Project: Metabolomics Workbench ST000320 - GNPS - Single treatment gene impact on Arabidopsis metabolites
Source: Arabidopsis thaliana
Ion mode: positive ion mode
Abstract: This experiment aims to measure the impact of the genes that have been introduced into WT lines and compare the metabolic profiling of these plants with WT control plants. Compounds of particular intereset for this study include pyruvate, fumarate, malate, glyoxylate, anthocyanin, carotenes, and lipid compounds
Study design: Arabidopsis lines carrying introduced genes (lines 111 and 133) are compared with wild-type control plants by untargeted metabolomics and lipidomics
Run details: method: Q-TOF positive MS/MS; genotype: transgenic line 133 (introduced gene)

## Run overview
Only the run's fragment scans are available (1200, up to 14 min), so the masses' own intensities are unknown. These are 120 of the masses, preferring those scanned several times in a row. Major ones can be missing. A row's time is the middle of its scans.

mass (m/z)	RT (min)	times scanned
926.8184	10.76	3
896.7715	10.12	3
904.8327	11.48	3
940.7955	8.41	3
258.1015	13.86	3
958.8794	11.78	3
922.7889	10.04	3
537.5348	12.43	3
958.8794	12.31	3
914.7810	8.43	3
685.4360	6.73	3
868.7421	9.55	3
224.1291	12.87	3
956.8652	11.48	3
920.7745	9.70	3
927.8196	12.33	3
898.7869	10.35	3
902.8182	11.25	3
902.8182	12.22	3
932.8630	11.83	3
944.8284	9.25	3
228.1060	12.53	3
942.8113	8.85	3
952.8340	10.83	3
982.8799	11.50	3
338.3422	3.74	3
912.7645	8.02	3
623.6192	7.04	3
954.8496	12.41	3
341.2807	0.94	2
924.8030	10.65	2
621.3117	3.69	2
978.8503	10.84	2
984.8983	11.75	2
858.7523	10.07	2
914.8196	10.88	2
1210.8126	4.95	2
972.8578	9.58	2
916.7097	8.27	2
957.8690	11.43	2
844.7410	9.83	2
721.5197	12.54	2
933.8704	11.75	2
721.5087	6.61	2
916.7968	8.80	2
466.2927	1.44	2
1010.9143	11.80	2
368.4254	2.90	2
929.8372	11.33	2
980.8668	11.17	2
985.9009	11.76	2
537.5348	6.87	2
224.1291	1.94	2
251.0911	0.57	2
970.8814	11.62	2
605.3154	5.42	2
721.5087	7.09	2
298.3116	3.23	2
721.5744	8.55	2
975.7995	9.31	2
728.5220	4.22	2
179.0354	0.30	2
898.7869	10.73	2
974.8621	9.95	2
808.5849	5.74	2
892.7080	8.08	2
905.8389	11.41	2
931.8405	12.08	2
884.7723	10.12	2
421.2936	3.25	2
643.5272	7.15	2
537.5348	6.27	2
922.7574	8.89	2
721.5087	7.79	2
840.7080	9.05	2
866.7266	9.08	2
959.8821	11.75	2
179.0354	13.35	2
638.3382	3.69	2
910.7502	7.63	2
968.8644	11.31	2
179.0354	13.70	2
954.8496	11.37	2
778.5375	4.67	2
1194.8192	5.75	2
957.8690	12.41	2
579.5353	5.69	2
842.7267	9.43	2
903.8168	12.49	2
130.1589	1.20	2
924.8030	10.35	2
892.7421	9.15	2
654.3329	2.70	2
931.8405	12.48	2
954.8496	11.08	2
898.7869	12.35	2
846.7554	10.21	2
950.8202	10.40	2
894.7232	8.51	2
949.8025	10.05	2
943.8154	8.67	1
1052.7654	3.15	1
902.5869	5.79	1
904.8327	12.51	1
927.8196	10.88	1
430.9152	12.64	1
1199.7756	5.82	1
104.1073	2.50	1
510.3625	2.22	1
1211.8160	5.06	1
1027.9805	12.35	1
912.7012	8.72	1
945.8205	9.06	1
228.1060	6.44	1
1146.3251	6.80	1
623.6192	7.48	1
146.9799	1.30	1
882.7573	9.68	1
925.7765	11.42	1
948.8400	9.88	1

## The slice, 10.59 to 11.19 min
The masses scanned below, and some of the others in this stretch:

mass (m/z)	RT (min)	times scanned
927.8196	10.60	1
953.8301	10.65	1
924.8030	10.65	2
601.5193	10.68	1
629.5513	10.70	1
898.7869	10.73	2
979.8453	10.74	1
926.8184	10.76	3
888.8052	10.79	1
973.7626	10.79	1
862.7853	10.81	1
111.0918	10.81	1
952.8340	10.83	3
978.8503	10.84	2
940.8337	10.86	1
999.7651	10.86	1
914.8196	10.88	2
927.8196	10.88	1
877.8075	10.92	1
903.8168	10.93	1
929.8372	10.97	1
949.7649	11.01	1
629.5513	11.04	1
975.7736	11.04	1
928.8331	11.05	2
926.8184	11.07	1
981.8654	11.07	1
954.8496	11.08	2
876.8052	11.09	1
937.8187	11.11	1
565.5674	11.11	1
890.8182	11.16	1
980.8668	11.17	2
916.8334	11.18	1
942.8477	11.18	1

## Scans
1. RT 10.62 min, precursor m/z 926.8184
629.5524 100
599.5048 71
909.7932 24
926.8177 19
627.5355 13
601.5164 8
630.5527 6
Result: [M+NH4]+ of TG 56:5, C59H104O6 (rule-based lipid annotation). Sum composition; the individual chains are not resolved.
Fragment ions: 926.8177 = C59H108NO6+ (precursor); 627.5355 = C41H71O4+; 601.5164 = C39H69O4+; 599.5048 = C39H67O4+

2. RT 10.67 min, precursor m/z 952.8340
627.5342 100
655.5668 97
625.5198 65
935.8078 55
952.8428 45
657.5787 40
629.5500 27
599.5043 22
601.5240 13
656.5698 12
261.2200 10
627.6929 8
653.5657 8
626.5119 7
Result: triacylglycerol; TG 58:6; C61H106O6; [M+NH4]+.
Fragment ions: 935.8078 = C61H107O6+ loss of NH3; 657.5787 = C43H77O4+; 655.5668 = C43H75O4+; 629.5500 = C41H73O4+; 627.5342 = C41H71O4+; 626.5119 = C40H68NO4+; 625.5198 = C41H69O4+; 599.5043 = C39H67O4+; 261.2200 = C18H29O+

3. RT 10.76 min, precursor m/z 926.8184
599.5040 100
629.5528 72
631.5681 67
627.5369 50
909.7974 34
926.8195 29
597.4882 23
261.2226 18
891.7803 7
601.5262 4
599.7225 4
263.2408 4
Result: [M+NH4]+ of TG 56:5, C59H104O6 (rule-based lipid annotation).
Fragment ions: 926.8195 = C59H108NO6+ (precursor); 891.7803 = C59H103O5+ loss of H2O + NH3; 599.5040 = C39H67O4+; 597.4882 = C39H65O4+

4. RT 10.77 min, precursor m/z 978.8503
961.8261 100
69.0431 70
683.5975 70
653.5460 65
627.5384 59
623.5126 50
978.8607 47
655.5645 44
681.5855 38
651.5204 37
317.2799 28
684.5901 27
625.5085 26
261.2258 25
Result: Ion formula C63H112NO6+; adduct and structure open.

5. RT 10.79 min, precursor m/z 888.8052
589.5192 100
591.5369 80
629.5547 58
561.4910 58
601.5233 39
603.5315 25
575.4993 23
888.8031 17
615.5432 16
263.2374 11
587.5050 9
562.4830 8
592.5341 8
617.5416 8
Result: Ion formula C56H106NO6+; adduct and structure open. Confidence 0.99. Likely class: Glycerolipids.
Fragment ions: 888.8031 = C56H106NO6+ (precursor); 603.5315 = C39H71O4+; 589.5192 = C38H69O4+; 562.4830 = C35H64NO4+; 263.2374 = C18H31O+

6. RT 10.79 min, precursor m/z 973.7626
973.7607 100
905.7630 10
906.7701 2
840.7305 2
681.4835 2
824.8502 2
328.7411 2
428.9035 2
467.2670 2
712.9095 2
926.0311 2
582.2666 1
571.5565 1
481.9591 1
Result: Appears at about the same time as scan 2, and the two masses fit one molecule, C61H106O6, as [M+NH4]+ there and [M+K]+ here. That would make the ion C61H106KO6+.

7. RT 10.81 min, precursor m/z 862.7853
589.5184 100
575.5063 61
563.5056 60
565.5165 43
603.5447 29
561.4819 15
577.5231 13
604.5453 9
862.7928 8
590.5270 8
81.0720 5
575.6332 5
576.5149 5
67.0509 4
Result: The ion is best explained as C54H104NO6+.
Fragment ions: 862.7928 = C54H104NO6+ (precursor); 589.5184 = C38H69O4+; 565.5165 = C36H69O4+

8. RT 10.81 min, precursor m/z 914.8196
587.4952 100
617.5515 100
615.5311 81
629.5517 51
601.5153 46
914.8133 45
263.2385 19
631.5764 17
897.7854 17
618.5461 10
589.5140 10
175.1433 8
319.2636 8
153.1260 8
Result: [M+NH4]+ of TG 55:4, C58H104O6 (rule-based lipid annotation).
Fragment ions: 914.8133 = C58H108NO6+ (precursor); 897.7854 = C58H105O6+ loss of NH3; 629.5517 = C41H73O4+; 618.5461 = C39H72NO4+; 617.5515 = C40H73O4+; 615.5311 = C40H71O4+; 601.5153 = C39H69O4+; 319.2636 = C21H35O2+

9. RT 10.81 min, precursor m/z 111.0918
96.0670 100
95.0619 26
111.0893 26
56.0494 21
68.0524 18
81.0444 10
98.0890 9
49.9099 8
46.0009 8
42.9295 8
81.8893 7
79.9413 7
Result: Ion formula C6H11N2+; adduct and structure open. Confidence 1.00.
Fragment ions: 81.0444 = C4H5N2+ loss of C2H6; 56.0494 = C3H6N+ loss of C3H5N

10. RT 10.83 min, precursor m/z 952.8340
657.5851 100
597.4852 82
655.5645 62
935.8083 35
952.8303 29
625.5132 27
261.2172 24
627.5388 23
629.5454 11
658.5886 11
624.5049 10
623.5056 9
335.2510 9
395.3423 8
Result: Lipid: TG 58:6 (C61H106O6, [M+NH4]+). Sum composition; the individual chains are not resolved.
Fragment ions: 952.8303 = C61H110NO6+ (precursor); 935.8083 = C61H107O6+ loss of NH3; 655.5645 = C43H75O4+; 597.4852 = C39H65O4+

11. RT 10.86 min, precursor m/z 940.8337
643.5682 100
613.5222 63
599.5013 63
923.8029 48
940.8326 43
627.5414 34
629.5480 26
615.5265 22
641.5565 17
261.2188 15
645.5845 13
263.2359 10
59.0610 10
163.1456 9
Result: Level 4: C60H110NO6+.
Fragment ions: 940.8326 = C60H110NO6+ (precursor); 923.8029 = C60H107O6+ loss of NH3; 629.5480 = C41H73O4+; 599.5013 = C39H67O4+; 263.2359 = C18H31O+

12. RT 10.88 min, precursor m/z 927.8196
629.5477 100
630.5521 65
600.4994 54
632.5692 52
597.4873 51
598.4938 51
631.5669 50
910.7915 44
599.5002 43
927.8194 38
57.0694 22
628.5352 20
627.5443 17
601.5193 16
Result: Ion formula C59H108NO6+; adduct and structure open. Confidence 0.94. Likely class: Glycerolipids. What was isolated is the M+1 isotope of that ion.

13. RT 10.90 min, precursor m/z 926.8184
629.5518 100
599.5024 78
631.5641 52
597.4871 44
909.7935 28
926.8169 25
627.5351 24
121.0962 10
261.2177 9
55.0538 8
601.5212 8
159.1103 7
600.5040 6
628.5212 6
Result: triacylglycerol; TG 56:5; C59H104O6; [M+NH4]+.
Fragment ions: 926.8169 = C59H108NO6+ (precursor); 631.5641 = C41H75O4+; 629.5518 = C41H73O4+; 627.5351 = C41H71O4+; 599.5024 = C39H67O4+; 597.4871 = C39H65O4+; 55.0538 = C4H7+

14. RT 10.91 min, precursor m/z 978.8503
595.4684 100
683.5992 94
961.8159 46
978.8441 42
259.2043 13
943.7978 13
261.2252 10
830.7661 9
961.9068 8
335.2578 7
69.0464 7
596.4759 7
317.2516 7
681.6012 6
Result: Lipid: TG 60:7 (C63H108O6, [M+NH4]+).
Fragment ions: 978.8441 = C63H112NO6+ (precursor); 961.8159 = C63H109O6+ loss of NH3; 681.6012 = C42H81O6+; 595.4684 = C39H63O4+; 335.2578 = C21H35O3+; 259.2043 = C18H27O+

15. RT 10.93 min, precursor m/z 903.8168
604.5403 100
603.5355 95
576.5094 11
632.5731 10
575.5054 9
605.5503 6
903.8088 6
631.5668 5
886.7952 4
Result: Ion formula probably C57H108NO6+.

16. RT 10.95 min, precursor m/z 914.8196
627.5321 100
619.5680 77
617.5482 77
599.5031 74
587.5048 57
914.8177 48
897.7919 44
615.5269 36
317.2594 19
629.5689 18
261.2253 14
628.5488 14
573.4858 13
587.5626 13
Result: [M+NH4]+ of TG 55:4, C58H104O6 (rule-based lipid annotation).
Fragment ions: 914.8177 = C58H108NO6+ (precursor); 897.7919 = C58H105O6+ loss of NH3; 629.5689 = C38H77O6+; 628.5488 = C37H74NO6+; 627.5321 = C41H71O4+; 617.5482 = C40H73O4+; 599.5031 = C39H67O4+; 587.5626 = C39H73NO2+•; 587.5048 = C38H67O4+; 573.4858 = C37H65O4+

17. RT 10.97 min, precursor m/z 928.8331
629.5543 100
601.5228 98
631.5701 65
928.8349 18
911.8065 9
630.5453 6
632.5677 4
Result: Ion formula C59H110NO6+; adduct and structure open. This scan alone may not settle the call.

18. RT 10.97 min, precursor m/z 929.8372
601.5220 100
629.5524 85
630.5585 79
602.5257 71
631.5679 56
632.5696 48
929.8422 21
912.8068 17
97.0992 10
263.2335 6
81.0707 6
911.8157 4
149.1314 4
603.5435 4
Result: Ion formula probably C59H110NO6+. What was isolated is the M+1 isotope of that ion.

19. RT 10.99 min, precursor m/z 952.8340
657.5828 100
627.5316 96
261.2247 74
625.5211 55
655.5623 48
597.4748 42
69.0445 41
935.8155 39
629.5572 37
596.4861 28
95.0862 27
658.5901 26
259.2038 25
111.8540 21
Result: Ion formula C61H110NO6+; adduct and structure open.

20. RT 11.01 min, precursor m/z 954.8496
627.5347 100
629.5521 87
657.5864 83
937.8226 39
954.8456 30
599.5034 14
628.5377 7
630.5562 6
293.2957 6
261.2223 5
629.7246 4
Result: Ion formula C61H112NO6+; adduct and structure open. Confidence 0.99.
Fragment ions: 954.8456 = C61H112NO6+ (precursor); 937.8226 = C61H109O6+ loss of NH3; 627.5347 = C41H71O4+; 599.5034 = C39H67O4+

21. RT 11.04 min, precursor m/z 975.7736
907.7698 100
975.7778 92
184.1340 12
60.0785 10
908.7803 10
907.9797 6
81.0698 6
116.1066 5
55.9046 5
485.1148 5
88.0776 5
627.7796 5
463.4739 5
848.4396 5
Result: By mass alone: 116.1066 C6H14NO+, 81.0698 C6H9+.

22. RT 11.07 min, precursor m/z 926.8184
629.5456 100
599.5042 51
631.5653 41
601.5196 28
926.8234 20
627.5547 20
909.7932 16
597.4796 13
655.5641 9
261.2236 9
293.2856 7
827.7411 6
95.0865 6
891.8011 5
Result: triacylglycerol; TG 56:5; C59H104O6; [M+NH4]+.
Fragment ions: 926.8234 = C59H108NO6+ (precursor); 655.5641 = C43H75O4+; 631.5653 = C41H75O4+; 627.5547 = C38H75O6+; 601.5196 = C39H69O4+; 599.5042 = C39H67O4+

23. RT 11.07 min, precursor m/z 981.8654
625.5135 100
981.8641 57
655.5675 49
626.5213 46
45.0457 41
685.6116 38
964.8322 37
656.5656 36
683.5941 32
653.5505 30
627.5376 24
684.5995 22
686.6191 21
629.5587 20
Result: Ion formula C63H114NO6+; adduct and structure open. What was isolated is the M+1 isotope of that ion.

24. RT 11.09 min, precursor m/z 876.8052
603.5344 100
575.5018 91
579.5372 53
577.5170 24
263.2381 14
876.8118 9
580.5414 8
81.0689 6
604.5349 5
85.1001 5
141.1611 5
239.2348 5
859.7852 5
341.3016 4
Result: [M+NH4]+ of TG 52:2, C55H102O6 (rule-based lipid annotation). Only the total of carbons and double bonds is known.
Fragment ions: 603.5344 = C39H71O4+; 577.5170 = C37H69O4+; 575.5018 = C37H67O4+; 85.1001 = C6H13+; 81.0689 = C6H9+

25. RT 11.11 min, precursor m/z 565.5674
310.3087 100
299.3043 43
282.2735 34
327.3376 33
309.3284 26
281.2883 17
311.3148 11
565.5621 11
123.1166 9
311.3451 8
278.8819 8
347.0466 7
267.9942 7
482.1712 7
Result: Ion formula probably C36H73N2O2+. This spectrum alone may not be enough to confirm it. Confidence 0.83.
Fragment ions: 565.5621 = C36H73N2O2+ (precursor); 327.3376 = C20H43N2O+; 310.3087 = C20H40NO+; 299.3043 = C18H39N2O+; 123.1166 = C9H15+
Chance of each structure for C36H72N2O2 [M+H]+: N-[2-(hexadecanoylamino)ethyl]octadecanamide, CCCCCCCCCCCCCCCCCC(=O)NCCNC(=O)CCCCCCCCCCCCCCC 0.11; CCCCCCCCCCCCCCCC(=O)NCCN(CC)C(=O)CCCCCCCCCCCCCCC (in silico) 0.05; something else 0.84

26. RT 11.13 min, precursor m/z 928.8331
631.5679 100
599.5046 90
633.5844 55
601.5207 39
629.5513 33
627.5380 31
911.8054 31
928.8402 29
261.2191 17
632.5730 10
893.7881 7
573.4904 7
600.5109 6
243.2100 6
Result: Lipid: TG 56:4 (C59H106O6, [M+NH4]+).
Fragment ions: 928.8402 = C59H110NO6+ (precursor); 911.8054 = C59H107O6+ loss of NH3; 629.5513 = C41H73O4+; 599.5046 = C39H67O4+; 243.2100 = C18H27+

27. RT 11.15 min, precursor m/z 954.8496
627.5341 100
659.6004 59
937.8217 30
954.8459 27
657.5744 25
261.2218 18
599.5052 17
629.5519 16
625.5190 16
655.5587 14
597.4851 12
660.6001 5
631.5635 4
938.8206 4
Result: Lipid: TG 58:5 (C61H108O6, [M+NH4]+).
Fragment ions: 954.8459 = C61H112NO6+ (precursor); 937.8217 = C61H109O6+ loss of NH3; 631.5635 = C41H75O4+; 629.5519 = C41H73O4+; 627.5341 = C41H71O4+; 625.5190 = C41H69O4+; 597.4851 = C39H65O4+; 261.2218 = C18H29O+

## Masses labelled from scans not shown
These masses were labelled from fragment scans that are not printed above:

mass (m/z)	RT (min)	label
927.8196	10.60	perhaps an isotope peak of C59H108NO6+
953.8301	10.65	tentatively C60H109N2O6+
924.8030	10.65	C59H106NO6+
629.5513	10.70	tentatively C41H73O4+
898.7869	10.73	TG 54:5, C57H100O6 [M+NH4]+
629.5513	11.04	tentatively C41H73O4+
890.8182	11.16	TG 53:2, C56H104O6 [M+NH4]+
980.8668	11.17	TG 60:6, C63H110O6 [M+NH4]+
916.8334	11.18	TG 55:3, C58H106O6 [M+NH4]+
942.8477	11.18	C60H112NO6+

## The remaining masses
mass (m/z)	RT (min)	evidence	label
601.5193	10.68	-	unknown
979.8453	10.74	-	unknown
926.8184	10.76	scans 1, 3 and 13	TG 56:5, C59H104O6 [M+NH4]+
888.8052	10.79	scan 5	C56H106NO6+
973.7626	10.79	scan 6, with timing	probably [M+K]+ of the molecule that gives 952.8340 (TG 58:6)
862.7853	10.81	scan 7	C54H104NO6+
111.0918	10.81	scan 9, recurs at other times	C6H11N2+ (perhaps background, or a peak's tail)
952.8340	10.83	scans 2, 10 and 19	TG 58:6, C61H106O6 [M+NH4]+
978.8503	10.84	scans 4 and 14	TG 60:7, C63H108O6 [M+NH4]+
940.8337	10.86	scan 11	C60H110NO6+
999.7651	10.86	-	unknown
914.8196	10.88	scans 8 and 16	TG 55:4, C58H104O6 [M+NH4]+
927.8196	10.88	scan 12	perhaps an isotope peak of C59H108NO6+
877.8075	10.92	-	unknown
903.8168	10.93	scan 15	perhaps an isotope peak of C57H108NO6+
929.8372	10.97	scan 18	perhaps an isotope peak of C59H110NO6+
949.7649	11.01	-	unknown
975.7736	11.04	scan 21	unknown
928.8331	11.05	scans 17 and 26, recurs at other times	TG 56:4, C59H106O6 [M+NH4]+ (perhaps background, or a peak's tail)
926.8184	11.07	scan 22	TG 56:5, C59H104O6 [M+NH4]+
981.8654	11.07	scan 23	perhaps an isotope peak of C63H114NO6+
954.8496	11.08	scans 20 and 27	TG 58:5, C61H108O6 [M+NH4]+
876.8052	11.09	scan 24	TG 52:2, C55H102O6 [M+NH4]+
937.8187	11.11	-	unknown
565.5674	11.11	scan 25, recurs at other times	tentatively C36H73N2O2+ (perhaps background, or a peak's tail)

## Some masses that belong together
- At 10.83 min, 2 masses probably come from one molecule, TG 58:6 (C61H106O6): 952.8340 [M+NH4]+ and 973.7626 [M+K]+.